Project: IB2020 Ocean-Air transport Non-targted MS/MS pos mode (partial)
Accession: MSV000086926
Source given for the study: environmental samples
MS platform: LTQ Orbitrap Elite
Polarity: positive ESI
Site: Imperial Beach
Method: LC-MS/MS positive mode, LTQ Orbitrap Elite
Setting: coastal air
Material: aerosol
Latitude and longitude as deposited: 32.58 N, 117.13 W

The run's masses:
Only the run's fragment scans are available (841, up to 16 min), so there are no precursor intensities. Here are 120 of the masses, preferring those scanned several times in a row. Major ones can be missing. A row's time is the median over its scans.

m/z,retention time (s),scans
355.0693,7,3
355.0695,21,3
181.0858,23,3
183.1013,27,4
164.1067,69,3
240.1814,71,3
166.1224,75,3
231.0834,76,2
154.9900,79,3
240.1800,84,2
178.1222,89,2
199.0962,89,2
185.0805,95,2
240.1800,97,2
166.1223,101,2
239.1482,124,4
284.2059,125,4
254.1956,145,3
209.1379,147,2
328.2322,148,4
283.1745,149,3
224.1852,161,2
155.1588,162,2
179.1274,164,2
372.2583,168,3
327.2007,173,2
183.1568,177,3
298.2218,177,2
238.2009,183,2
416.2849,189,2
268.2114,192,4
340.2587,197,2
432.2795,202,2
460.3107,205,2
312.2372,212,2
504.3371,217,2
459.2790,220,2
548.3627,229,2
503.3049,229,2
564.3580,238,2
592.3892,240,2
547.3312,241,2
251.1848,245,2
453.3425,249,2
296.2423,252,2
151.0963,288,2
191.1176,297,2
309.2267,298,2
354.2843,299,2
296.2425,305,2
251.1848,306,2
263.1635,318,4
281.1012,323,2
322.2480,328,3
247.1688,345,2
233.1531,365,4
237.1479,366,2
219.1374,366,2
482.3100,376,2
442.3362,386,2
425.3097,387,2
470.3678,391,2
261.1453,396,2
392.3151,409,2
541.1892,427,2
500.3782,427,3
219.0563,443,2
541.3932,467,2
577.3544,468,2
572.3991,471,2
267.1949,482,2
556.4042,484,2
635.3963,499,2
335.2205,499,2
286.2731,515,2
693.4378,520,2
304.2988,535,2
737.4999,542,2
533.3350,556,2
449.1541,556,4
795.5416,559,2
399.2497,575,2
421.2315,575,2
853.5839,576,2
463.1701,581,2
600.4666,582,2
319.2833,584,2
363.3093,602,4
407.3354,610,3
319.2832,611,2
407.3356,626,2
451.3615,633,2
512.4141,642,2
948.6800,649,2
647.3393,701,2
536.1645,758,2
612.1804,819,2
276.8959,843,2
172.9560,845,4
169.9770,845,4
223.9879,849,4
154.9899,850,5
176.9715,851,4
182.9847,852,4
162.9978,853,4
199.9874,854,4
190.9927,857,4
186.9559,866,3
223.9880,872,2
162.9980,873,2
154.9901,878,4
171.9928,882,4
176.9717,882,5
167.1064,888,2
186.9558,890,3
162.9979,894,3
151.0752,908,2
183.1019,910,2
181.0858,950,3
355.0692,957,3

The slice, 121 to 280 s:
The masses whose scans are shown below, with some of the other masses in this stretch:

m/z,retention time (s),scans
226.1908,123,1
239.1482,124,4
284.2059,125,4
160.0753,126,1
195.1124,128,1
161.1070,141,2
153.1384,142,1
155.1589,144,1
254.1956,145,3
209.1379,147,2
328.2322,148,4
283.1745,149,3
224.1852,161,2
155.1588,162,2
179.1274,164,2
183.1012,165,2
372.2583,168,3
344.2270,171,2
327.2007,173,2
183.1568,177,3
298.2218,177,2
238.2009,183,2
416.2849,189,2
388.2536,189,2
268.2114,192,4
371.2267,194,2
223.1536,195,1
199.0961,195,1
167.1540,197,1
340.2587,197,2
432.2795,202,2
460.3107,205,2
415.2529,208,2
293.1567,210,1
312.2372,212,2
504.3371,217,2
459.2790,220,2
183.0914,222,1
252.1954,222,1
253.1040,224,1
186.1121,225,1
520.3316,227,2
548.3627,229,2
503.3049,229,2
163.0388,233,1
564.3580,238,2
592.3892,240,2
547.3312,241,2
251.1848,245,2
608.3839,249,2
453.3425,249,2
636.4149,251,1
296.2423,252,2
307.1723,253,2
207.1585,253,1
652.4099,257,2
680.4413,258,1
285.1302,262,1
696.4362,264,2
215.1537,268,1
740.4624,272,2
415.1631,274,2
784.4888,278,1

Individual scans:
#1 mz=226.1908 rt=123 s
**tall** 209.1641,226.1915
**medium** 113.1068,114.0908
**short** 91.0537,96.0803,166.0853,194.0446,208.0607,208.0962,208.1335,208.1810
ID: Best ion formula, uncertain: C12H24N3O+. The call may need more than this one scan.
Fragment ions: m/z 226.1915 precursor; m/z 209.1641 C12H21N2O+ (NH3 lost); m/z 114.0908 C6H12NO+; m/z 113.1068 C6H13N2+

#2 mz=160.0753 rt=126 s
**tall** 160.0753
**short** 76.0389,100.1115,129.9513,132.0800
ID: Best ion formula, uncertain: C10H10NO+.

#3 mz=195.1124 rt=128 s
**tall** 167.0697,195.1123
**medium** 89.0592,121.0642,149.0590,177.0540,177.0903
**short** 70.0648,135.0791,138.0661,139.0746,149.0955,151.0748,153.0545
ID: Likely formula C10H14N2O2 ([M+H]+, ion C10H15N2O2+).

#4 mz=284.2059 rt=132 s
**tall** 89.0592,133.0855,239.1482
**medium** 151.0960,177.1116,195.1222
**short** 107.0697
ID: Tentatively 3,6,9,12,15-Pentaoxaheptadecan-1-ol, CCOCCOCCOCCOCCOCCO (C12H26O6, [M+NH4]+). Likely class: Organooxygen compounds.
Chance of each structure for C12H26O6 [M+NH4]+: 0.55 3,6,9,12,15-Pentaoxaheptadecan-1-ol, CCOCCOCCOCCOCCOCCO; 0.45 not listed
Fragment ions: m/z 239.1482 C10H23O6+ (C2H7N lost); m/z 195.1222 C8H19O5+ (C4H11NO lost); m/z 151.0960 C6H15O4+; m/z 133.0855 C6H13O3+; m/z 89.0592 C4H9O2+

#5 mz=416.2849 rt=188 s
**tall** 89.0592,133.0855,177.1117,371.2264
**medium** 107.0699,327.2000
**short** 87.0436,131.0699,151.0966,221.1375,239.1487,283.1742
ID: Likely formula C18H38O9 ([M+NH4]+, ion C18H42NO9+).
Chance of each structure for C18H38O9 [M+NH4]+: 0.41 3,6,9,12,15,18,21,24-octaoxahexacosan-1-ol, CCOCCOCCOCCOCCOCCOCCOCCOCCO; 0.59 not listed
Fragment ions: m/z 371.2264 C16H35O9+ (C2H7N lost); m/z 327.2000 C14H31O8+ (C4H11NO lost); m/z 283.1742 C12H27O7+; m/z 177.1117 C8H17O4+; m/z 133.0855 C6H13O3+; m/z 107.0699 C4H11O3+; m/z 89.0592 C4H9O2+

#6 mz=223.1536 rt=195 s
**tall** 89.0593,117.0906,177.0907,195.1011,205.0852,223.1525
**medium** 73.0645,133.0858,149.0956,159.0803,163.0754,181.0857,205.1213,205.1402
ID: Composition C10H23O5+; not identified further.

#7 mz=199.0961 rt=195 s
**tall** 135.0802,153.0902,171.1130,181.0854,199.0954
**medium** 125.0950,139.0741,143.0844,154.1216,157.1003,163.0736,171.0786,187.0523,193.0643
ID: Mass differences fit H2O to 181.0854, CH2O2 to 153.0902, C2H4O2 to 139.0741, CH2O2 + H2O to 135.0802. Fragments with one fitting formula: 135.0802 C9H11O+.

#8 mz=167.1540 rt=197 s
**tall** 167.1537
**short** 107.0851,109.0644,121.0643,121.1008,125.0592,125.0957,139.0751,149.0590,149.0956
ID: Composition C10H19N2+; not identified further. Another ion of the same compound would help confirm this.

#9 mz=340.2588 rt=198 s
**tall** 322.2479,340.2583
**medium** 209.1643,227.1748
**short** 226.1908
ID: [M+H]+ of C18H33N3O3, probably O=C1CCCCCNC(=O)CCCCCNC(=O)CCCCCN1. Likely class: Lactams.
Chance of each structure for C18H33N3O3 [M+H]+: 0.75 O=C1CCCCCNC(=O)CCCCCNC(=O)CCCCCN1; 0.25 not listed
Fragment ions: m/z 340.2583 precursor; m/z 322.2479 C18H32N3O2+ (H2O lost); m/z 227.1748 C12H23N2O2+; m/z 209.1643 C12H21N2O+

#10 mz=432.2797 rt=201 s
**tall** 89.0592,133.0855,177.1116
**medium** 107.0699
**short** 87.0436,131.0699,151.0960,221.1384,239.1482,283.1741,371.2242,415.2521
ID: [M+NH4]+ of C18H38O10, probably Nonaethylene glycol, OCCOCCOCCOCCOCCOCCOCCOCCOCCO. Likely class: Organooxygen compounds.
Chance of each structure for C18H38O10 [M+NH4]+: 0.88 Nonaethylene glycol, OCCOCCOCCOCCOCCOCCOCCOCCOCCO; 0.12 not listed
Fragment ions: m/z 415.2521 C18H39O10+ (NH3 lost); m/z 177.1116 C8H17O4+ (*CCOCCOCCOCCO); m/z 133.0855 C6H13O3+ (*CCOCCOCCO); m/z 107.0699 C4H11O3+ (*OCCOCCO); m/z 89.0592 C4H9O2+ (*CCOCCO); m/z 87.0436 C4H7O2+

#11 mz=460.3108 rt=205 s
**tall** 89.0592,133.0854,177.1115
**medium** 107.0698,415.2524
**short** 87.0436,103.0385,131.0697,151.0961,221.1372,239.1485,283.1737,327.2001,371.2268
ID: Tentatively PEG-10EO, CCOCCOCCOCCOCCOCCOCCOCCOCCOCCO (C20H42O10, [M+NH4]+).
Chance of each structure for C20H42O10 [M+NH4]+: 0.54 PEG-10EO, CCOCCOCCOCCOCCOCCOCCOCCOCCOCCO; 0.46 not listed
Fragment ions: m/z 415.2524 C18H39O10+ (C2H7N lost); m/z 177.1115 C8H17O4+; m/z 133.0854 C6H13O3+; m/z 107.0698 C4H11O3+; m/z 89.0592 C4H9O2+; m/z 87.0436 C4H7O2+

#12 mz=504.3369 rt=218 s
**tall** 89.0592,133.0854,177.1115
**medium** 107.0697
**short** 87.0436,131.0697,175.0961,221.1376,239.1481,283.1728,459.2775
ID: Tentatively CCOCCOCCOCCOCCOCCOCCOCCOCCOCCOCCO (C22H46O11, [M+NH4]+). Likely class: Organooxygen compounds.
Chance of each structure for C22H46O11 [M+NH4]+: 0.64 CCOCCOCCOCCOCCOCCOCCOCCOCCOCCOCCO; 0.03 OCCOCCOCCOCCOCCCCOCCOCCOCCOCCOCCO; 0.33 not listed
Fragment ions: m/z 459.2775 C20H43O11+ (C2H7N lost); m/z 177.1115 C8H17O4+; m/z 133.0854 C6H13O3+; m/z 131.0697 C6H11O3+; m/z 107.0697 C4H11O3+; m/z 89.0592 C4H9O2+; m/z 87.0436 C4H7O2+

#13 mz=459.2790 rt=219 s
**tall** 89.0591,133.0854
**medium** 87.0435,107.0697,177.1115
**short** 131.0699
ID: [M+H]+ of C20H42O11, probably decaethylene glycol, OCCOCCOCCOCCOCCOCCOCCOCCOCCOCCO. Likely class: Organooxygen compounds.
Chance of each structure for C20H42O11 [M+H]+: 0.70 decaethylene glycol, OCCOCCOCCOCCOCCOCCOCCOCCOCCOCCO; 0.30 not listed
Fragment ions: m/z 177.1115 C8H17O4+ (*CCOCCOCCOCCO); m/z 133.0854 C6H13O3+ (*CCOCCOCCO); m/z 107.0697 C4H11O3+ (*OCCOCCO); m/z 89.0591 C4H9O2+ (*CCOCCO); m/z 87.0435 C4H7O2+

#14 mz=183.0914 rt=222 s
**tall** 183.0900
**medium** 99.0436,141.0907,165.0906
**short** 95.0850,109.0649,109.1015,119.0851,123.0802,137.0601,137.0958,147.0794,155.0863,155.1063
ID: Fragments with one fitting formula: 119.0851 C9H11+, 95.0850 C7H11+.

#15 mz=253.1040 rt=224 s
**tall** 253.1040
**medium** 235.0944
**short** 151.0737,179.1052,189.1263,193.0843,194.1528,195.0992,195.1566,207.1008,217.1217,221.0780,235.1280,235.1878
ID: Best ion formula, uncertain: C11H18NaO5+. Another ion of the same compound would help confirm this.

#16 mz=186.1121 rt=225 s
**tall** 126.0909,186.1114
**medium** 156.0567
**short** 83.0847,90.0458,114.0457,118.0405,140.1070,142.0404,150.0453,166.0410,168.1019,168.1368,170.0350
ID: Likely formula C9H15NO3 ([M+H]+, ion C9H16NO3+).
Fragment ions: m/z 186.1114 precursor; m/z 168.1019 C9H14NO2+ (H2O lost); m/z 140.1070 C8H14NO+ (CH2O2 lost); m/z 126.0909 C7H12NO+ (C2H4O2 lost)

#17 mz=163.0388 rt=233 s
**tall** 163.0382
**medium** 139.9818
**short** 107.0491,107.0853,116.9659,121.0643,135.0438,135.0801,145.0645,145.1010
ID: Mass differences fit CO to 135.0438. Fragments with one fitting formula: 107.0491 C7H7O+.

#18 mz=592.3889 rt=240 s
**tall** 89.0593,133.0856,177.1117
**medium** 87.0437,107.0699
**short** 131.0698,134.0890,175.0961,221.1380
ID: Likely formula C26H54O13 ([M+NH4]+, ion C26H58NO13+). Likely class: Organooxygen compounds.
Chance of each structure for C26H54O13 [M+NH4]+: 0.43 CCOCCOCCOCCOCCOCCOCCOCCOCCOCCOCCOCCOCCO; 0.05 OCCOCCOCCOCCOCCOCCCCOCCOCCOCCOCCOCCOCCO; 0.52 not listed
Fragment ions: m/z 177.1117 C8H17O4+; m/z 133.0856 C6H13O3+; m/z 131.0698 C6H11O3+; m/z 107.0699 C4H11O3+; m/z 89.0593 C4H9O2+; m/z 87.0437 C4H7O2+

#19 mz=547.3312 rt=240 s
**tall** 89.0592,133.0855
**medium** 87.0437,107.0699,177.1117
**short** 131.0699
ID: [M+H]+ of C24H50O13, probably dodecaethylene glycol, OCCOCCOCCOCCOCCOCCOCCOCCOCCOCCOCCOCCO. Likely class: Organooxygen compounds.
Chance of each structure for C24H50O13 [M+H]+: 0.84 dodecaethylene glycol, OCCOCCOCCOCCOCCOCCOCCOCCOCCOCCOCCOCCO; 0.16 not listed
Fragment ions: m/z 177.1117 C8H17O4+ (*CCOCCOCCOCCO); m/z 133.0855 C6H13O3+ (*CCOCCOCCO); m/z 107.0699 C4H11O3+ (*OCCOCCO); m/z 89.0592 C4H9O2+ (*CCOCCO); m/z 87.0437 C4H7O2+

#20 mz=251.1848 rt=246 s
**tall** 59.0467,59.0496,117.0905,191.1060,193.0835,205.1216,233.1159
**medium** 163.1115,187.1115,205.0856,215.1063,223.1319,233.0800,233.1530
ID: Likely formula C12H26O5 ([M+H]+, ion C12H27O5+).

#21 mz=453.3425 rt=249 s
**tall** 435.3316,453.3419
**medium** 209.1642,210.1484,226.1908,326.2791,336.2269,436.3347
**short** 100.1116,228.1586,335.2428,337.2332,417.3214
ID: Tentatively O=C1CCCCC(=O)NCCCCCCNC(=O)CCCCC(=O)NCCCCCCN1 (C24H44N4O4, [M+H]+). Likely class: Lactams.
Chance of each structure for C24H44N4O4 [M+H]+: 0.65 O=C1CCCCC(=O)NCCCCCCNC(=O)CCCCC(=O)NCCCCCCN1; 0.08 O=C1CCCCCNC(=O)CCCCCNC(=O)CCCCCNC(=O)CCCCCN1; 0.27 not listed
Fragment ions: m/z 453.3419 precursor; m/z 435.3316 C24H43N4O3+ (H2O lost); m/z 336.2269 C18H30N3O3+; m/z 326.2791 C18H36N3O2+; m/z 226.1908 C12H24N3O+; m/z 210.1484 C12H20NO2+; m/z 209.1642 C12H21N2O+; m/z 100.1116 C6H14N+

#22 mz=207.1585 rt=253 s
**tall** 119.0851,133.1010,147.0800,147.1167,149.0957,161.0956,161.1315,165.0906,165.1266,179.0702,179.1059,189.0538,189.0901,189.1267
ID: Composition C10H23O4+; not identified further. This scan alone may not settle the call.

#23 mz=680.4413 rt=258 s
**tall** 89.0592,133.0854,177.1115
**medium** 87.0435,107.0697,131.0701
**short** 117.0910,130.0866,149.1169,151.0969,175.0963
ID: Likely formula C30H62O15 ([M+NH4]+, ion C30H66NO15+). Likely class: Organooxygen compounds.
Chance of each structure for C30H62O15 [M+NH4]+: 0.43 CCOCCOCCOCCOCCOCCOCCOCCOCCOCCOCCOCCOCCOCCOCCO; 0.17 OCCOCCOCCOCCOCCOCCOCCCCOCCOCCOCCOCCOCCOCCOCCO; 0.40 not listed
Fragment ions: m/z 177.1115 C8H17O4+; m/z 175.0963 C8H15O4+; m/z 133.0854 C6H13O3+; m/z 131.0701 C6H11O3+; m/z 107.0697 C4H11O3+; m/z 89.0592 C4H9O2+; m/z 87.0435 C4H7O2+

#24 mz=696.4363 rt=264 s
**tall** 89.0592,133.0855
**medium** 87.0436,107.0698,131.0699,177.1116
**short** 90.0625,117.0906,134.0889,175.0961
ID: [M+NH4]+ of C30H62O16, probably HO-PEG15-OH, OCCOCCOCCOCCOCCOCCOCCOCCOCCOCCOCCOCCOCCOCCOCCO.
Chance of each structure for C30H62O16 [M+NH4]+: 0.89 HO-PEG15-OH, OCCOCCOCCOCCOCCOCCOCCOCCOCCOCCOCCOCCOCCOCCOCCO; 0.11 not listed
Fragment ions: m/z 177.1116 C8H17O4+ (*CCOCCOCCOCCO); m/z 133.0855 C6H13O3+ (*CCOCCOCCO); m/z 131.0699 C6H11O3+; m/z 107.0698 C4H11O3+ (*OCCOCCO); m/z 89.0592 C4H9O2+ (*CCOCCO); m/z 87.0436 C4H7O2+

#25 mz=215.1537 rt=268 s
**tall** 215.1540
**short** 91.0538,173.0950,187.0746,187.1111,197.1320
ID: Best ion formula, uncertain: C14H19N2+.

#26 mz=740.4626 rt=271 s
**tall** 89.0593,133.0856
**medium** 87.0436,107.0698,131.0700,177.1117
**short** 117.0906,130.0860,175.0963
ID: [M+NH4]+ of C32H66O17, probably HO-PEG16-OH, OCCOCCOCCOCCOCCOCCOCCOCCOCCOCCOCCOCCOCCOCCOCCOCCO. Likely class: Organooxygen compounds.
Chance of each structure for C32H66O17 [M+NH4]+: 0.84 HO-PEG16-OH, OCCOCCOCCOCCOCCOCCOCCOCCOCCOCCOCCOCCOCCOCCOCCOCCO; 0.16 not listed
Fragment ions: m/z 177.1117 C8H17O4+ (*CCOCCOCCOCCO); m/z 175.0963 C8H15O4+; m/z 133.0856 C6H13O3+ (*CCOCCOCCO); m/z 131.0700 C6H11O3+; m/z 107.0698 C4H11O3+ (*OCCOCCO); m/z 89.0593 C4H9O2+ (*CCOCCO); m/z 87.0436 C4H7O2+

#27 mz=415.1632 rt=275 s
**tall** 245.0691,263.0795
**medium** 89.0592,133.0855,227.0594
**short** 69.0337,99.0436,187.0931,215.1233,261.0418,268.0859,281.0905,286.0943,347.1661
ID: Reads as metal adduct ion.

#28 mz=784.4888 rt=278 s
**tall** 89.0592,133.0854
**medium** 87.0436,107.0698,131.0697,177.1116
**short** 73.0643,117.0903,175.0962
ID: [M+NH4]+ of C34H70O18, probably HO-PEG17-OH, OCCOCCOCCOCCOCCOCCOCCOCCOCCOCCOCCOCCOCCOCCOCCOCCOCCO. Likely class: Organooxygen compounds.
Chance of each structure for C34H70O18 [M+NH4]+: 0.87 HO-PEG17-OH, OCCOCCOCCOCCOCCOCCOCCOCCOCCOCCOCCOCCOCCOCCOCCOCCOCCO; 0.13 not listed
Fragment ions: m/z 177.1116 C8H17O4+ (*CCOCCOCCOCCO); m/z 133.0854 C6H13O3+ (*CCOCCOCCO); m/z 131.0697 C6H11O3+; m/z 107.0698 C4H11O3+ (*OCCOCCO); m/z 89.0592 C4H9O2+ (*CCOCCO); m/z 87.0436 C4H7O2+

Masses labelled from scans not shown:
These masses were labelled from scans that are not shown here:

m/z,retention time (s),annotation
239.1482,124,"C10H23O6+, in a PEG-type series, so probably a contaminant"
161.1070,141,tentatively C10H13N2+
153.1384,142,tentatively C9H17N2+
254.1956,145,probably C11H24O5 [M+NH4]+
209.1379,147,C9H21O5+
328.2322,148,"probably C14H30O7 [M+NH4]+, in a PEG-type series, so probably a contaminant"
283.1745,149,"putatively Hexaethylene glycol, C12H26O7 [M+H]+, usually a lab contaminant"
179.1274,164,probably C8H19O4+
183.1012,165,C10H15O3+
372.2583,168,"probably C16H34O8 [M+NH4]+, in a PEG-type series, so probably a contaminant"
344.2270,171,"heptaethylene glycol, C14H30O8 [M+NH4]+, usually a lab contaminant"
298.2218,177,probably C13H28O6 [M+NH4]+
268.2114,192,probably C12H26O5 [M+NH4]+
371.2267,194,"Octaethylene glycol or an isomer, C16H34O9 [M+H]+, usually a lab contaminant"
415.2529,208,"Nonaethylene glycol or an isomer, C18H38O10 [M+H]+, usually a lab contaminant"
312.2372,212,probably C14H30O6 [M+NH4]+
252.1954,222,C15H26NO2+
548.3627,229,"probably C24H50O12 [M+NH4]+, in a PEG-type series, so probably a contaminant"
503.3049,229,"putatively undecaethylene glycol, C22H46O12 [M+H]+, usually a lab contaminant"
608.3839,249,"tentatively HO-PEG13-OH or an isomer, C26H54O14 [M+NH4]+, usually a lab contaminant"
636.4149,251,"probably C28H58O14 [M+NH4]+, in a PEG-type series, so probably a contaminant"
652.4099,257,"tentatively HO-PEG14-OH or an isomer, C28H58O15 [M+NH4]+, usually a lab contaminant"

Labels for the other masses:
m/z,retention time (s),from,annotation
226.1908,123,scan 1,tentatively C12H24N3O+
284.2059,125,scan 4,"tentatively 3,6,9,12,15-Pentaoxaheptadecan-1-ol, C12H26O6 [M+NH4]+, usually a lab contaminant"
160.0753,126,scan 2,tentatively C10H10NO+
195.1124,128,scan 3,probably C10H14N2O2 [M+H]+
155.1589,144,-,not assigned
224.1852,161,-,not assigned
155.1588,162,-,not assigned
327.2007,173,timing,"probably [M+H]+ of the molecule that gives 344.2270 (heptaethylene glycol), usually a lab contaminant"
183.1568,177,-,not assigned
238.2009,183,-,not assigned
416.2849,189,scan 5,"probably C18H38O9 [M+NH4]+, in a PEG-type series, so probably a contaminant"
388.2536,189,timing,"probably [M+NH4]+ of the molecule that gives 371.2267 (Octaethylene glycol or an isomer), usually a lab contaminant"
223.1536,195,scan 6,probably C10H23O5+
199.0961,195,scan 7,not assigned
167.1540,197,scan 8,probably C10H19N2+
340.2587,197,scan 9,"likely O=C1CCCCCNC(=O)CCCCCNC(=O)CCCCCN1, C18H33N3O3 [M+H]+, usually a lab contaminant"
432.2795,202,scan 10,"likely Nonaethylene glycol, C18H38O10 [M+NH4]+, usually a lab contaminant"
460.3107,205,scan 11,"tentatively PEG-10EO, C20H42O10 [M+NH4]+, usually a lab contaminant"
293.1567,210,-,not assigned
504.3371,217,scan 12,"tentatively CCOCCOCCOCCOCCOCCOCCOCCOCCOCCOCCO, C22H46O11 [M+NH4]+, usually a lab contaminant"
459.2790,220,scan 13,"likely decaethylene glycol, C20H42O11 [M+H]+, usually a lab contaminant"
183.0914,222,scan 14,not assigned
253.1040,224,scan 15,tentatively C11H18NaO5+
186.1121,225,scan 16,probably C9H15NO3 [M+H]+
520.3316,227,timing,"probably [M+NH4]+ of the molecule that gives 503.3049 (putatively undecaethylene glycol), usually a lab contaminant"
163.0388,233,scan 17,not assigned
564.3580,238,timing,"probably [M+NH4]+ of the molecule that gives 547.3312 (likely dodecaethylene glycol), usually a lab contaminant"
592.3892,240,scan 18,"probably C26H54O13 [M+NH4]+, in a PEG-type series, so probably a contaminant"
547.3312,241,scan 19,"likely dodecaethylene glycol, C24H50O13 [M+H]+, usually a lab contaminant"
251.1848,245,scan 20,probably C12H26O5 [M+H]+
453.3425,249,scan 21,"tentatively O=C1CCCCC(=O)NCCCCCCNC(=O)CCCCC(=O)NCCCCCCN1, C24H44N4O4 [M+H]+, usually a lab contaminant"
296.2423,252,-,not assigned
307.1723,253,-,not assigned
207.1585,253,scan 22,probably C10H23O4+
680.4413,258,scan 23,"probably C30H62O15 [M+NH4]+, in a PEG-type series, so probably a contaminant"
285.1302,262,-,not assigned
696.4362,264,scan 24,"likely HO-PEG15-OH, C30H62O16 [M+NH4]+, usually a lab contaminant"
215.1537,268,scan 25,tentatively C14H19N2+
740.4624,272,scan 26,"likely HO-PEG16-OH, C32H66O17 [M+NH4]+, usually a lab contaminant"
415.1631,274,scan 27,probably a metal adduct ion
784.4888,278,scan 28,"likely HO-PEG17-OH, C34H70O18 [M+NH4]+, usually a lab contaminant"

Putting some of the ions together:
- At 171 s, 2 masses probably come from one molecule, heptaethylene glycol (C14H30O8), usually a lab contaminant: 344.2270 [M+NH4]+ and 327.2007 [M+H]+.
- At 194 s, 2 masses probably come from one molecule, Octaethylene glycol or an isomer (C16H34O9), usually a lab contaminant: 371.2267 [M+H]+ and 388.2536 [M+NH4]+.
- At 229 s, 2 masses probably come from one molecule, putatively undecaethylene glycol (C22H46O12), usually a lab contaminant: 503.3049 [M+H]+ and 520.3316 [M+NH4]+.
- At 241 s, 2 masses probably come from one molecule, likely dodecaethylene glycol (C24H50O13), usually a lab contaminant: 547.3312 [M+H]+ and 564.3580 [M+NH4]+.